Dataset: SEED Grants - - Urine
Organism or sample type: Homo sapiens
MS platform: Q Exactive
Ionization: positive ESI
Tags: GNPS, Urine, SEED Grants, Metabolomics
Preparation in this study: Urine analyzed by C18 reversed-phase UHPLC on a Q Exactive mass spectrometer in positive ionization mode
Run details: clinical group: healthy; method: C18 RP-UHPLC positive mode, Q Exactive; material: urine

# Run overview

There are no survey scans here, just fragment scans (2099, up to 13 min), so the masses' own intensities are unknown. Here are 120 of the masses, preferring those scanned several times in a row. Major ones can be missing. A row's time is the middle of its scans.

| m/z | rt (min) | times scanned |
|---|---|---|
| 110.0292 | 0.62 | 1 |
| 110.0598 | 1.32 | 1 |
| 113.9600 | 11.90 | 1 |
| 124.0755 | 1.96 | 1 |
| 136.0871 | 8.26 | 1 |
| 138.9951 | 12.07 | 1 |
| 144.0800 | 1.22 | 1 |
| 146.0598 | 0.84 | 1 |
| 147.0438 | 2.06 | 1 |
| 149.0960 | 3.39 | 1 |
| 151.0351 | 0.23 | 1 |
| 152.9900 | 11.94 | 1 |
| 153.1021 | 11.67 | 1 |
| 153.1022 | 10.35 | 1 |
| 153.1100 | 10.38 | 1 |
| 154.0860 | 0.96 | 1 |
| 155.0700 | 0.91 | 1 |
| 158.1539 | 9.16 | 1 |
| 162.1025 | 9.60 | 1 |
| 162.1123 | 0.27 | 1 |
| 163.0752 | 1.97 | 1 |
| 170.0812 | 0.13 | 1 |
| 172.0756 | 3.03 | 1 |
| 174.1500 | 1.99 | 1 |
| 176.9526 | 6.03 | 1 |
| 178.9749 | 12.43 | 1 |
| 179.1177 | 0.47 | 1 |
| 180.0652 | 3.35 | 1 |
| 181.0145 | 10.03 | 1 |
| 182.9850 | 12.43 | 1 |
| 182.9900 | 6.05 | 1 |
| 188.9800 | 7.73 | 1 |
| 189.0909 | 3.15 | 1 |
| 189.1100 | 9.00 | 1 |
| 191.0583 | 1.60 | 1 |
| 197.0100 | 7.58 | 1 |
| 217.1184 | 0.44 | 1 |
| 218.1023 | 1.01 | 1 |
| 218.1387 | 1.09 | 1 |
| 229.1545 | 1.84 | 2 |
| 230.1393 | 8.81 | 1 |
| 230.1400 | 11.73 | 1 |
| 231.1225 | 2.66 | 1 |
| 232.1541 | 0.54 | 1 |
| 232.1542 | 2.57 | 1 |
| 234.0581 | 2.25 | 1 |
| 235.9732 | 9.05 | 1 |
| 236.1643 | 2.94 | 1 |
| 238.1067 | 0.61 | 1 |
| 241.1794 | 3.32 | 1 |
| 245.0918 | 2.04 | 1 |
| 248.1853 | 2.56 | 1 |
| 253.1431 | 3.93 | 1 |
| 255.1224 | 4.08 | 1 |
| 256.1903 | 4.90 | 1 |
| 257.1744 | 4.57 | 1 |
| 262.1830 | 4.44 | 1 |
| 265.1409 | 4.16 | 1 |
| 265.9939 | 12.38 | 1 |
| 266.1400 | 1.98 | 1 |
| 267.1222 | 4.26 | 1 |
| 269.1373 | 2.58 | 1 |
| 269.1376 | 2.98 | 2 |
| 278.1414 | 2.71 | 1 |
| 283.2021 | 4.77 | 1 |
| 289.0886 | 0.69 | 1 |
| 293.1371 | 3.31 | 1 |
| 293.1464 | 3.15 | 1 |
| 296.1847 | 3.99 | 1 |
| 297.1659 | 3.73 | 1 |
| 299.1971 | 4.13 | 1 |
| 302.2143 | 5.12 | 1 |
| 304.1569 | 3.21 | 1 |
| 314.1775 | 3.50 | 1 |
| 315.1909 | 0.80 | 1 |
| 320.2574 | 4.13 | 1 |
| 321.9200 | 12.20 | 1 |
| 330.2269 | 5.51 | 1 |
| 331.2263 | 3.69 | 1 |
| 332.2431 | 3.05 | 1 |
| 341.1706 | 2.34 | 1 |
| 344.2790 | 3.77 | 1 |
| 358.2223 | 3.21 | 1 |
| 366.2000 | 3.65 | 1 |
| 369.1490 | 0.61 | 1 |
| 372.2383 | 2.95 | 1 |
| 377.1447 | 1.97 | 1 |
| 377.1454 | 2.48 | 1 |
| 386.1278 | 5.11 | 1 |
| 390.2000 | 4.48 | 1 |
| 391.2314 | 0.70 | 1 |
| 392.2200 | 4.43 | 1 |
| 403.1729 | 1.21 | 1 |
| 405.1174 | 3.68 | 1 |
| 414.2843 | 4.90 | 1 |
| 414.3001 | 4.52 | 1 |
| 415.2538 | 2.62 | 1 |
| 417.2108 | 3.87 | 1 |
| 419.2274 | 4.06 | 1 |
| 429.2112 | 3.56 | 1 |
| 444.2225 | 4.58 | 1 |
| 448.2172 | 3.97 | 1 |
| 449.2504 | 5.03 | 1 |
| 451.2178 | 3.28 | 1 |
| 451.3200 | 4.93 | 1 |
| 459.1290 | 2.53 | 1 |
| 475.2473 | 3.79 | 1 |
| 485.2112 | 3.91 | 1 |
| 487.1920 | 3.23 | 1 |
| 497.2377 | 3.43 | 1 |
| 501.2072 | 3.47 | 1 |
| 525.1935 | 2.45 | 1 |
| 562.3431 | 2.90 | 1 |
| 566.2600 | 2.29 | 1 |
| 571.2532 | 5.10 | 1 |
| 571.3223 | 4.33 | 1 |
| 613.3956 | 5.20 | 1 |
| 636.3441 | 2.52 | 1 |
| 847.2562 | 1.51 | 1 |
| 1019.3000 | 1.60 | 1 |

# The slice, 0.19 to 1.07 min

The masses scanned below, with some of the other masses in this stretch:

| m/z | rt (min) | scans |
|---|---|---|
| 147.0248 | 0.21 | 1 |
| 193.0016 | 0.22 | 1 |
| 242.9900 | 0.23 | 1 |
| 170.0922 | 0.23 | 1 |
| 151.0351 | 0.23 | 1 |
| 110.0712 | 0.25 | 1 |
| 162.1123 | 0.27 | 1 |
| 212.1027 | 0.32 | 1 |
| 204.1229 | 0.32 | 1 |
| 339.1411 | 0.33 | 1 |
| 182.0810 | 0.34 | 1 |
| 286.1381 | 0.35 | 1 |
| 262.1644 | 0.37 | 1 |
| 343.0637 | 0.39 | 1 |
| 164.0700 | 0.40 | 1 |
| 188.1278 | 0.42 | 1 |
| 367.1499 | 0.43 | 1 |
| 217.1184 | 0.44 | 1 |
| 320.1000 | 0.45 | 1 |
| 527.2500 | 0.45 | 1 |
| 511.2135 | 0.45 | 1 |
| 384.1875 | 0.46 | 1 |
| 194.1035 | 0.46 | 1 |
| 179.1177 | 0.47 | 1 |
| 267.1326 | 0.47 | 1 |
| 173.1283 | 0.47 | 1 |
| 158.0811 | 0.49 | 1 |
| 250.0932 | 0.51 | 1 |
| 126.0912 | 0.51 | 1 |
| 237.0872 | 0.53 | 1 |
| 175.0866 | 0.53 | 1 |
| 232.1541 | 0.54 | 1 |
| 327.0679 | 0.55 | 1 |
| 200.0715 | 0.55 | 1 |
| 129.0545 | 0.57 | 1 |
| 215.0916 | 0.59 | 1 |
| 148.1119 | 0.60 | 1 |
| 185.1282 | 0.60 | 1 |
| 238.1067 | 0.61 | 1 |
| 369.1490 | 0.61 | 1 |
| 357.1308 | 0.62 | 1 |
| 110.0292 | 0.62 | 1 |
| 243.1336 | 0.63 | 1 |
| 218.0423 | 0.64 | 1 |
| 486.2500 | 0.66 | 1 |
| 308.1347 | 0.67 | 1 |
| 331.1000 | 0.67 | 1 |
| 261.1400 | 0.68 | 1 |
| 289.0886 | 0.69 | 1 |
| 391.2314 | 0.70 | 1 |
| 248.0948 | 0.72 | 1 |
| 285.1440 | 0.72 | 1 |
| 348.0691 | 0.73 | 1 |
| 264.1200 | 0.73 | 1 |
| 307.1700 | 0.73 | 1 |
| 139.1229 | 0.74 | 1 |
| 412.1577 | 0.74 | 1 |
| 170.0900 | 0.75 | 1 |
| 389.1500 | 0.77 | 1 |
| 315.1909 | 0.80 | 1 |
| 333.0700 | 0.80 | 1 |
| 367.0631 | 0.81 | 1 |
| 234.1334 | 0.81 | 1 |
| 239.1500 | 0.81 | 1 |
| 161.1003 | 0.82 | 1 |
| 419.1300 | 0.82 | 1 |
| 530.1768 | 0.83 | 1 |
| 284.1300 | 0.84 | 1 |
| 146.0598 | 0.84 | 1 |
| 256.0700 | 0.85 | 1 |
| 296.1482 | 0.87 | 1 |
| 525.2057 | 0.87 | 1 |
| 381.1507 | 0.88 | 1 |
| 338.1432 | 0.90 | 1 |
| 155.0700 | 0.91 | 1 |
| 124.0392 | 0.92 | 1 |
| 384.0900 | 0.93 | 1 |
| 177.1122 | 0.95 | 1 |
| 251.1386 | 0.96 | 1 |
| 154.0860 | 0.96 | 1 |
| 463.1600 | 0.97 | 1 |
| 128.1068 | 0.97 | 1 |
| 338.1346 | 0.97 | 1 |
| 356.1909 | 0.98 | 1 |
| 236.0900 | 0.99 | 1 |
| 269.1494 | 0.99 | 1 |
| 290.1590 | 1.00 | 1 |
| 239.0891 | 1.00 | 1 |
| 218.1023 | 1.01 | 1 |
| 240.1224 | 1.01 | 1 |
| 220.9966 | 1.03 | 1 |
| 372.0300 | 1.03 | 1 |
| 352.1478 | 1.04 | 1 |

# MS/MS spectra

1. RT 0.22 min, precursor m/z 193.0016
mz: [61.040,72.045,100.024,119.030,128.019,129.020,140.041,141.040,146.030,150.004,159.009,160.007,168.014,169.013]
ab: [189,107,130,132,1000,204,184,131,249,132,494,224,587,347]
Fragments with one fitting formula: 72.045 C3H6NO+. Formula: undetermined. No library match.

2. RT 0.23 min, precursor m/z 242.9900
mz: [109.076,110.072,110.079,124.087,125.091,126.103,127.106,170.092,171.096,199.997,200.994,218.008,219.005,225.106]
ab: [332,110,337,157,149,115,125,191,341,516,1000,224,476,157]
Formula: undetermined. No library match.

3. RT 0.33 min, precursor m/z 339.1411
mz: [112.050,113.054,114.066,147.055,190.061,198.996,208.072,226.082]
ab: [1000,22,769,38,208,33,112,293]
Best ion formula, uncertain: C15H24NaO7+. This ion alone may not settle the call.

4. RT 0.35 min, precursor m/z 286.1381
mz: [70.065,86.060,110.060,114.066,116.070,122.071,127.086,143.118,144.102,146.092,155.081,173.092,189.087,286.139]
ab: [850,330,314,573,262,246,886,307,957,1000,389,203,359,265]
Likely formula C12H19N3O5 ([M+H]+, ion C12H20N3O5+). (p = 0.73).
Fragment ions:
  70.065 C4H8N+
  86.060 C4H8NO+
  110.060 C6H8NO+
  114.066 C4H8N3O+
  116.070 C5H10NO2+
  122.071 C6H8N3+
  127.086 C6H11N2O+
  143.118 C7H15N2O+
  144.102 C7H14NO2+
  146.092 C5H12N3O2+
  155.081 C7H11N2O2+
  173.092 C7H13N2O3+
  189.087 C7H13N2O4+ (loss of C5H7NO)
  286.139 C12H20N3O5+ (precursor)

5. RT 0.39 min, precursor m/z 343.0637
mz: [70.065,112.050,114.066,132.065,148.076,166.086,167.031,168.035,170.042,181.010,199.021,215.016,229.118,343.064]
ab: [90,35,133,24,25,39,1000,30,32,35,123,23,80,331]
Best ion formula, uncertain: C12H16NaO10+. A better scan would help confirm this. (p = 0.72).
Fragment ions:
  167.031 C6H8NaO4+
  199.021 C6H8NaO6+
  343.064 C12H16NaO10+ (precursor)

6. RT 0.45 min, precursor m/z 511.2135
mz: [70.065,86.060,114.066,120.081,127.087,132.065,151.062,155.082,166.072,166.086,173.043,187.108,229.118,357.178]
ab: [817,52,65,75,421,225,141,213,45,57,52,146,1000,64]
Best ion formula, uncertain: C21H31N6O9+. (p = 0.68).
Fragment ions:
  70.065 C4H8N+
  86.060 C4H8NO+
  114.066 C4H8N3O+
  120.081 C8H10N+
  127.087 C6H11N2O+
  132.065 C5H10NO3+
  151.062 C6H7N4O+
  155.082 C7H11N2O2+
  166.072 C6H8N5O+
  166.086 C9H12NO2+
  173.043 C7H9O5+
  187.108 C8H15N2O3+
  229.118 C10H17N2O4+

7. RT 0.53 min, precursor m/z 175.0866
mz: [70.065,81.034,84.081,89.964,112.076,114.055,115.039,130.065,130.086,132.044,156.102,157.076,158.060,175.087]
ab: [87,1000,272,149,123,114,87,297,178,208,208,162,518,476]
Best ion formula, uncertain: C10H11N2O+. (p = 0.89).
Fragment ions:
  70.065 C4H8N+
  81.034 C5H5O+ (loss of C5H6N2)
  130.065 C9H8N+ (loss of CH3NO)
  132.044 C8H6NO+ (loss of C2H5N)
  157.076 C10H9N2+ (loss of H2O)
  158.060 C10H8NO+ (loss of NH3)
  175.087 C10H11N2O+ (precursor)

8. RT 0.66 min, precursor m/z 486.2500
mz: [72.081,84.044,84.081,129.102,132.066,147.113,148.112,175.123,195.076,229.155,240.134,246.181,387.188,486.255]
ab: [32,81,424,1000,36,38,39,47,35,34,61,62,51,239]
Fragments with one fitting formula: 129.102 C6H13N2O+, 84.081 C5H10N+, 84.044 C4H6NO+. Often a marker: 84.081 (lysine or pipecolate immonium); isomers are possible. Formula: undetermined. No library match.

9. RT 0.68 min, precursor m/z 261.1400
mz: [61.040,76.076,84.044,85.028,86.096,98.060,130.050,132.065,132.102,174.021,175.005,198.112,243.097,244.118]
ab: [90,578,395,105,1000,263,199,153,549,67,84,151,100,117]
Fragments with one fitting formula: 132.102 C6H14NO2+, 84.044 C4H6NO+, 76.076 C3H10NO+. Often a marker: 84.044 (glutamate or glutamine fragment); isomers are possible. Formula: undetermined. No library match.

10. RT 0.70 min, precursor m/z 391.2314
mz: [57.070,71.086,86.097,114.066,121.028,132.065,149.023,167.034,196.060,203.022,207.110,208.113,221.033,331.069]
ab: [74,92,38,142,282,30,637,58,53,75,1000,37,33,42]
Best ion formula, uncertain: C18H32N4NaO4+. (p = 0.82).
Fragment ions:
  57.070 C4H9+
  71.086 C5H11+
  114.066 C4H8N3O+
  121.028 C7H5O2+
  149.023 C8H5O3+
  196.060 C9H10NO4+
  207.110 C9H16N2NaO2+

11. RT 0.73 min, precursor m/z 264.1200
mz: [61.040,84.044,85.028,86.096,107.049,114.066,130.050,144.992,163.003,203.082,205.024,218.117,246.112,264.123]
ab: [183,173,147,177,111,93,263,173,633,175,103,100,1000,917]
Best ion formula, uncertain: C14H18NO4+. (p = 0.76).
Fragment ions:
  84.044 C4H6NO+
  85.028 C4H5O2+
  86.096 C5H12N+
  107.049 C7H7O+
  130.050 C5H8NO3+
  218.117 C13H16NO2+ (loss of CH2O2)
  246.112 C14H16NO3+ (loss of H2O)
  264.123 C14H18NO4+ (precursor)

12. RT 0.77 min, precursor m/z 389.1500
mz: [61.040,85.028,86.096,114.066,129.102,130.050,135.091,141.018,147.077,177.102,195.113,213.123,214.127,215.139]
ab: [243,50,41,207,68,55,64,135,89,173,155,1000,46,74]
Fragments with one fitting formula: 147.077 C5H11N2O3+, 141.018 C6H5O4+, 135.091 C8H11N2+, 130.050 C5H8NO3+, 129.102 C6H13N2O+, 114.066 C4H8N3O+, 85.028 C4H5O2+. Formula: undetermined. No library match.

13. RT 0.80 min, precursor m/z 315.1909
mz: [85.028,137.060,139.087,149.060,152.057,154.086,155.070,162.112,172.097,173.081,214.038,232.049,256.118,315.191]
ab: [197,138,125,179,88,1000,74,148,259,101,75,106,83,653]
Best ion formula, uncertain: C15H27N2O5+. A better scan would help confirm this. (p = 0.81).
Fragment ions:
  85.028 C4H5O2+
  137.060 C8H9O2+
  139.087 C7H11N2O+
  149.060 C9H9O2+
  154.086 C8H12NO2+
  155.070 C8H11O3+
  162.112 C7H16NO3+
  172.097 C8H14NO3+
  173.081 C8H13O4+
  256.118 C12H18NO5+ (loss of C3H9N)
  315.191 C15H27N2O5+ (precursor)

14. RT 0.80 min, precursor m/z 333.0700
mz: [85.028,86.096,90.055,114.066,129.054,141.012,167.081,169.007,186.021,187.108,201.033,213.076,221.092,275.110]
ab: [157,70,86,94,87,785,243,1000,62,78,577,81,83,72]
Fragments with one fitting formula: 167.081 C8H11N2O2+, 129.054 C6H9O3+, 114.066 C4H8N3O+, 90.055 C3H8NO2+, 86.096 C5H12N+, 85.028 C4H5O2+. Formula: undetermined. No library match.

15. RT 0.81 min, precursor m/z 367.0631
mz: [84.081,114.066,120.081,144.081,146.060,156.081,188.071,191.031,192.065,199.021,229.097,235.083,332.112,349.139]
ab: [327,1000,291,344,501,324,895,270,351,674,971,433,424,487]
Neutral losses: C6H8O6 to 191.031. Fragments with one fitting formula: 156.081 C11H10N+, 144.081 C10H10N+, 120.081 C8H10N+, 114.066 C4H8N3O+, 84.081 C5H10N+. Often a marker: 120.081 (phenylalanine immonium), 84.081 (lysine or pipecolate immonium); isomers are possible. Formula: undetermined. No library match.

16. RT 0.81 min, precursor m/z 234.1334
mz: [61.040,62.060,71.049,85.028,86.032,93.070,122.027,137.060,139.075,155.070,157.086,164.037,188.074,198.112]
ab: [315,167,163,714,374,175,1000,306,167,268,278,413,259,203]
Ion formula C10H20NO5+; adduct and structure open. A better scan would help confirm this. (p = 0.95).
Fragment ions:
  71.049 C4H7O+
  85.028 C4H5O2+
  93.070 C7H9+
  137.060 C8H9O2+
  139.075 C8H11O2+
  155.070 C8H11O3+
  157.086 C8H13O3+ (loss of C2H7NO2)
  198.112 C10H16NO3+ (loss of 2 H2O)

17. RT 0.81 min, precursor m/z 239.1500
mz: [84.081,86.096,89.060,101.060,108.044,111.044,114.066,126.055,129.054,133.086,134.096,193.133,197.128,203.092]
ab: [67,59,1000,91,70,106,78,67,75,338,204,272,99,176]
Best ion formula, uncertain: C10H23O6+. A better scan would help confirm this. (p = 0.77).
Chance of each structure for C10H22O6 [M+H]+:
  36% pentaethylene glycol, OCCOCCOCCOCCOCCO
  64% not listed
Fragment ions:
  89.060 C4H9O2+
  101.060 C5H9O2+
  111.044 C6H7O2+
  129.054 C6H9O3+
  133.086 C6H13O3+

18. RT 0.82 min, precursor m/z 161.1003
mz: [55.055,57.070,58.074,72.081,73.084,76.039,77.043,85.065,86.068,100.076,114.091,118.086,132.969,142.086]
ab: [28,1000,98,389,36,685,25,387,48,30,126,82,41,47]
Likely formula C7H13NO3 ([M+H]+, ion C7H14NO3+). (p = 0.90) Class: Carboxylic acids and derivatives. The selected precursor is its M+1 isotope peak.

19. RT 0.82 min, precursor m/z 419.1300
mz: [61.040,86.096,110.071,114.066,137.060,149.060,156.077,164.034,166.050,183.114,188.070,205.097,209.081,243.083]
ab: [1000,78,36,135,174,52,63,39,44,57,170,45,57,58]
Fragments with one fitting formula: 156.077 C6H10N3O2+, 114.066 C4H8N3O+, 86.096 C5H12N+. Tentative formulas, best first: C17H19N6O7+, score 0.19. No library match.

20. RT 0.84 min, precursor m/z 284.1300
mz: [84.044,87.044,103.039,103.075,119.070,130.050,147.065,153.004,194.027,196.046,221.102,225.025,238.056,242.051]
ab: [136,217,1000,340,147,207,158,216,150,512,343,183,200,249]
Fragments with one fitting formula: 130.050 C5H8NO3+, 119.070 C5H11O3+, 103.075 C5H11O2+, 103.039 C4H7O3+, 87.044 C4H7O2+, 84.044 C4H6NO+. Formula: undetermined. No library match.

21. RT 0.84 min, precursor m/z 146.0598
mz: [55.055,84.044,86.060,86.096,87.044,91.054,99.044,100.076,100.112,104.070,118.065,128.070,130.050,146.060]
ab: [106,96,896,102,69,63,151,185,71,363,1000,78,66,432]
Ion formula C9H8NO+; adduct and structure open.

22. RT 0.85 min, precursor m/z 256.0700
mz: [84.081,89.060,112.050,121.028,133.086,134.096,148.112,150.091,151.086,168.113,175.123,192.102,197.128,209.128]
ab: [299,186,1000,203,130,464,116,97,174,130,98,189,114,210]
Fragments with one fitting formula: 112.050 C4H6N3O+, 89.060 C4H9O2+. Often a marker: 89.060 (polyethylene glycol unit); isomers are possible. Formula: undetermined. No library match.

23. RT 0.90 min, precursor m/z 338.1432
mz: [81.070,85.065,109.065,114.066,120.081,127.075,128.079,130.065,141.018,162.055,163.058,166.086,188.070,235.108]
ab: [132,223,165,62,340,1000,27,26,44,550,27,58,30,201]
Best ion formula, uncertain: C13H24NO9+. (p = 0.81).
Fragment ions:
  81.070 C6H9+
  85.065 C5H9O+
  109.065 C7H9O+
  127.075 C7H11O2+
  141.018 C6H5O4+
  162.055 C9H8NO2+
  166.086 C9H12NO2+

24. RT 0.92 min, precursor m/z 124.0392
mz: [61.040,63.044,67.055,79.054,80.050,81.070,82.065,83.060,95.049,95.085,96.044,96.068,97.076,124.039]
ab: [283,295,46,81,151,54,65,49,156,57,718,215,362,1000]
Likely formula C6H5NO2 ([M+H]+, ion C6H6NO2+).

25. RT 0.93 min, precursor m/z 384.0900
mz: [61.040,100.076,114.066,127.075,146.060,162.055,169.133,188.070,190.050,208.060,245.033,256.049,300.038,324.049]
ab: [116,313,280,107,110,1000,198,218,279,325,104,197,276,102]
Best ion formula, uncertain: C14H19NNaO10+. This ion alone may not settle the call. (p = 0.84).
Fragment ions:
  100.076 C5H10NO+
  127.075 C7H11O2+
  146.060 C9H8NO+
  162.055 C9H8NO2+
  188.070 C11H10NO2+
  190.050 C10H8NO3+
  208.060 C10H10NO4+
  245.033 C12H7NO5+•

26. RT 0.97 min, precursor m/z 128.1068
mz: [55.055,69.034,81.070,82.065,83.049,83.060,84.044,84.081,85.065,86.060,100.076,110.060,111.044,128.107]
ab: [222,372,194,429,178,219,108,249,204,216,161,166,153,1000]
Ion formula C7H14NO+; adduct and structure open. (p = 0.99).
Fragment ions:
  55.055 C4H7+ (loss of C3H7NO)
  69.034 C4H5O+ (loss of C3H9N)
  81.070 C6H9+ (loss of CH5NO)
  82.065 C5H8N+ (loss of C2H6O)
  83.049 C5H7O+ (loss of C2H7N)
  84.044 C4H6NO+ (loss of C3H8)
  84.081 C5H10N+ (loss of C2H4O)
  85.065 C5H9O+ (loss of C2H5N)
  86.060 C4H8NO+ (loss of C3H6)
  100.076 C5H10NO+ (loss of C2H4)
  128.107 C7H14NO+ (precursor)

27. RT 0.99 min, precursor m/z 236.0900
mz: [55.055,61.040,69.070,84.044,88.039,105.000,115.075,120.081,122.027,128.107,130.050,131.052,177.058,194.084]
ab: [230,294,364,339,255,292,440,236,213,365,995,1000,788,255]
Best ion formula, uncertain: C12H14NO4+. Some main peaks are unassigned, so the spectrum may be mixed.

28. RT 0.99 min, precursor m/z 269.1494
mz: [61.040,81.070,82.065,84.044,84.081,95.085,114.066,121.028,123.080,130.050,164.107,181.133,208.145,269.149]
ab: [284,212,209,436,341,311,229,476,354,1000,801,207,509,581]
Likely formula C13H20N2O4 ([M+H]+, ion C13H21N2O4+). (p = 0.78). Class: Carboxylic acids and derivatives.
Fragment ions:
  81.070 C6H9+
  82.065 C5H8N+
  84.044 C4H6NO+
  84.081 C5H10N+
  95.085 C7H11+
  121.028 C7H5O2+
  123.080 C8H11O+
  130.050 C5H8NO3+
  164.107 C10H14NO+
  181.133 C10H17N2O+ (loss of C3H4O3)
  269.149 C13H21N2O4+ (precursor)

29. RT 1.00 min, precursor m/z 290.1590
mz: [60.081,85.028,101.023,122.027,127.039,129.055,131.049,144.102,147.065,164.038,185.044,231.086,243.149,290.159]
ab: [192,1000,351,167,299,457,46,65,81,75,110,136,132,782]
Fragments are those of a acylcarnitine. Mass fits CAR 6:1;O2, C13H23NO6, as [M+H]+.
Fragment ions:
  60.081 C3H10N+
  85.028 C4H5O2+
  101.023 C4H5O3+
  127.039 C6H7O3+
  129.055 C6H9O3+
  131.049 C9H7O+
  144.102 C7H14NO2+
  147.065 C6H11O4+
  231.086 C10H15O6+ (loss of C3H9N)
  290.159 C13H24NO6+ (precursor)

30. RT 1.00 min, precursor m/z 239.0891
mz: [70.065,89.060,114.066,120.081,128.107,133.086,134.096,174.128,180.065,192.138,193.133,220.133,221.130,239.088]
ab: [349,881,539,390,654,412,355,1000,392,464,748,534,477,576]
Fragments with one fitting formula: 134.096 C9H12N+, 133.086 C6H13O3+, 120.081 C8H10N+, 114.066 C4H8N3O+, 89.060 C4H9O2+, 70.065 C4H8N+. Often a marker: 133.086 (polyethylene glycol unit), 120.081 (phenylalanine immonium), 89.060 (polyethylene glycol unit); isomers are possible. Formula: undetermined. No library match.

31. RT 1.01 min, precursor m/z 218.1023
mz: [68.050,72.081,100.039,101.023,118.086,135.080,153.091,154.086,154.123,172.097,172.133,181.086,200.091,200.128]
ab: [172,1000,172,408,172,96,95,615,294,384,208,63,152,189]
[M+H]+ of C9H15NO5; best candidate, uncertain: 2-(3-carboxypropanoylamino)-3-methylbutanoic acid, CC(C)C(NC(=O)CCC(=O)O)C(=O)O. (p = 0.68). Class: Carboxylic acids and derivatives.
Chance of each structure for C9H15NO5 [M+H]+:
  68% 2-(3-carboxypropanoylamino)-3-methylbutanoic acid, CC(C)C(NC(=O)CCC(=O)O)C(=O)O
  4% N-(3-carboxypropanoyl)-norvaline, CCCC(NC(=O)CCC(=O)O)C(=O)O
  28% not listed
Fragment ions:
  68.050 C4H6N+
  72.081 C4H10N+
  100.039 C4H6NO2+
  101.023 C4H5O3+
  118.086 C5H12NO2+
  154.086 C8H12NO2+ (loss of CH2O2 + H2O)
  172.097 C8H14NO3+ (loss of CH2O2)
  200.091 C9H14NO4+ (loss of H2O)

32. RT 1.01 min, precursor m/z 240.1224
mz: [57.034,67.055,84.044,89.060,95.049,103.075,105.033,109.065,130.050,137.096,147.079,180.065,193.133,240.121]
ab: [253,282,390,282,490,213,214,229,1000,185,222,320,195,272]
Likely formula C12H17NO4 ([M+H]+, ion C12H18NO4+). (p = 0.81). Class: Carboxylic acids and derivatives.
Fragment ions:
  57.034 C3H5O+
  67.055 C5H7+
  84.044 C4H6NO+
  89.060 C4H9O2+
  95.049 C6H7O+
  103.075 C5H11O2+
  105.033 C7H5O+
  109.065 C7H9O+
  130.050 C5H8NO3+
  137.096 C9H13O+
  180.065 C9H10NO3+ (loss of C3H8O)
  240.121 C12H18NO4+ (precursor)

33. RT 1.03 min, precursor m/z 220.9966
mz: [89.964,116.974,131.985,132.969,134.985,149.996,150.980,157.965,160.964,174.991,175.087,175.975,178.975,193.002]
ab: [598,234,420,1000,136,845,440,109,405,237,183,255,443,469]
Likely inorganic or metal-containing ion. (p = 0.80)

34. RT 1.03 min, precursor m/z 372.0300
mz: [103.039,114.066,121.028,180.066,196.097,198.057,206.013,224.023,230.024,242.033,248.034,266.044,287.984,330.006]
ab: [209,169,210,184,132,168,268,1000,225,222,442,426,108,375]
Fragments with one fitting formula: 114.066 C4H8N3O+, 103.039 C4H7O3+. Formula: undetermined. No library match.

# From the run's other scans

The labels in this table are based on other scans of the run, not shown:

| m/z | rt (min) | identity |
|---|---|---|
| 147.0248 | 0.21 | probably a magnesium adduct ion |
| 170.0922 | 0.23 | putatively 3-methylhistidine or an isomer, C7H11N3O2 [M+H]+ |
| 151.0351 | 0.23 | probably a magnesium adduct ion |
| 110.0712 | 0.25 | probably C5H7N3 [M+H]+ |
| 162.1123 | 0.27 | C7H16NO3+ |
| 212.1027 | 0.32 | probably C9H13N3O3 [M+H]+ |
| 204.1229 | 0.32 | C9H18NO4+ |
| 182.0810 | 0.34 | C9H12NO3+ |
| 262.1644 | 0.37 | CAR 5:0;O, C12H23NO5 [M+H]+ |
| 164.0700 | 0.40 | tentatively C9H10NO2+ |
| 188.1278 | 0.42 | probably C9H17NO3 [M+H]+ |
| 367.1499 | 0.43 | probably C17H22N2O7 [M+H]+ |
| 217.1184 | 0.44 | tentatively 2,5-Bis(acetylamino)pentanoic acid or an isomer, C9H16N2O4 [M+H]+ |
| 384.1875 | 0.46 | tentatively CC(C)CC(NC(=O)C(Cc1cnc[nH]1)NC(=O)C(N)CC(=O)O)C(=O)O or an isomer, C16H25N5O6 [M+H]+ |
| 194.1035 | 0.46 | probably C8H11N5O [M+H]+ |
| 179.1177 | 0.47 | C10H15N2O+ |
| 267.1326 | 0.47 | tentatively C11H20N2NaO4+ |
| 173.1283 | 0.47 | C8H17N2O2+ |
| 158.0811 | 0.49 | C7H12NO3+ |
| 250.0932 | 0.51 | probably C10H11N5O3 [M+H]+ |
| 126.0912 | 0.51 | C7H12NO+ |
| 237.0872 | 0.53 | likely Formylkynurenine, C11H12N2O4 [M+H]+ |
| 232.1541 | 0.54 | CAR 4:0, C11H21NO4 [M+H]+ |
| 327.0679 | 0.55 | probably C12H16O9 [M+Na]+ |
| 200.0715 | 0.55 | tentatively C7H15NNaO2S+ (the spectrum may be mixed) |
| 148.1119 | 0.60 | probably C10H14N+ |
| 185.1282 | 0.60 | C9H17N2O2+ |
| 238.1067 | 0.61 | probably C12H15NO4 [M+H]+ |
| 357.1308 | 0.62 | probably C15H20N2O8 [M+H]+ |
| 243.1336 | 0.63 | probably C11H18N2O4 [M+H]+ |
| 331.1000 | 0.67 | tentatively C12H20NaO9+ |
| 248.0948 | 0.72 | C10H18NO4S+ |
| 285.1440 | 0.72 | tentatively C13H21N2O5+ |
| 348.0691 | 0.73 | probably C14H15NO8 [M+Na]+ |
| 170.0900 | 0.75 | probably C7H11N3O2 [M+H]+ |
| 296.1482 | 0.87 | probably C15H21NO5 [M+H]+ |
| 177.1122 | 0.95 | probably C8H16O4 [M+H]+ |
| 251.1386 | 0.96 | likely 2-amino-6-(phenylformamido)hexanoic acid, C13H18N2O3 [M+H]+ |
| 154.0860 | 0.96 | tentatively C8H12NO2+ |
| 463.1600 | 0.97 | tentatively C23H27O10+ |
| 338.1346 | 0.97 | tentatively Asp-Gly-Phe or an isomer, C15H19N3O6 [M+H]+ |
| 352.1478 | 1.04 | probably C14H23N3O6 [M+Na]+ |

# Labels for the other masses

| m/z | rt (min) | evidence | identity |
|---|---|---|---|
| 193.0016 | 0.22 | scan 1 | unassigned |
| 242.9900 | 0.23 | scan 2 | unassigned |
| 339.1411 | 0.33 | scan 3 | tentatively C15H24NaO7+ |
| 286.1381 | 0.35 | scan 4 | probably C12H19N3O5 [M+H]+ |
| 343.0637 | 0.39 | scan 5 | tentatively C12H16NaO10+ |
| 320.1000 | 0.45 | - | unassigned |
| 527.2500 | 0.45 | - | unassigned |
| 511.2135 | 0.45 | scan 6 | tentatively C21H31N6O9+ |
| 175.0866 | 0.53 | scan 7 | tentatively C10H11N2O+ |
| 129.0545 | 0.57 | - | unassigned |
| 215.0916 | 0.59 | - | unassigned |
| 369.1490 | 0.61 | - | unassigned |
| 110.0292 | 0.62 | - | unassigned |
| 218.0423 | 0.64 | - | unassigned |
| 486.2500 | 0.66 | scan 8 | unassigned |
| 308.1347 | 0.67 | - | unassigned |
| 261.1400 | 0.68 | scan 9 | unassigned |
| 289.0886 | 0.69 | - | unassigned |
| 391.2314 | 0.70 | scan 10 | tentatively C18H32N4NaO4+ |
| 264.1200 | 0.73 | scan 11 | tentatively C14H18NO4+ |
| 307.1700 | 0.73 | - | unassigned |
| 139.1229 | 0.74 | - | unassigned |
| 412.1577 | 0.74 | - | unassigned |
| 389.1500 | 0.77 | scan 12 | unassigned |
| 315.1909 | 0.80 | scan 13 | tentatively C15H27N2O5+ |
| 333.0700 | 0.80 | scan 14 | unassigned |
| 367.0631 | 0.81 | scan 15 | unassigned |
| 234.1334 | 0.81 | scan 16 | probably C10H20NO5+ |
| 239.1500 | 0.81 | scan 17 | tentatively C10H23O6+ |
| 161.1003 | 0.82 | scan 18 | perhaps an isotope peak of C7H14NO3+ |
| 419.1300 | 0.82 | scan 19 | unassigned |
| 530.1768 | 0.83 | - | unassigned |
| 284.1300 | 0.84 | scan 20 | unassigned |
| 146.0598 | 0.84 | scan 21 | probably C9H8NO+ |
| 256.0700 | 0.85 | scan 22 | unassigned |
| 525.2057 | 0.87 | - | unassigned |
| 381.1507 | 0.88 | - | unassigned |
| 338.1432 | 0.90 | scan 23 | tentatively C13H24NO9+ |
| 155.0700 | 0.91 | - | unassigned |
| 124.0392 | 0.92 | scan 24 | probably C6H5NO2 [M+H]+ |
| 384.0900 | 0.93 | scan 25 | tentatively C14H19NNaO10+ |
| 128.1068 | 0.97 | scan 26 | C7H14NO+ |
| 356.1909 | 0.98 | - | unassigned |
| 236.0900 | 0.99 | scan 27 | tentatively C12H14NO4+ (the spectrum may be mixed) |
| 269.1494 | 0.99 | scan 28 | probably C13H20N2O4 [M+H]+ |
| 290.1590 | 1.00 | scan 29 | CAR 6:1;O2, C13H23NO6 [M+H]+ |
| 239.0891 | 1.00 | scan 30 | unassigned |
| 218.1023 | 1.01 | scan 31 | tentatively 2-(3-carboxypropanoylamino)-3-methylbutanoic acid, C9H15NO5 [M+H]+ |
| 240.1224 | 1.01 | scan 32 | probably C12H17NO4 [M+H]+ |
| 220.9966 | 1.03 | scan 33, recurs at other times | probably an inorganic or metal-containing ion (perhaps background, or a peak's tail) |
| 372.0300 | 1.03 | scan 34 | unassigned |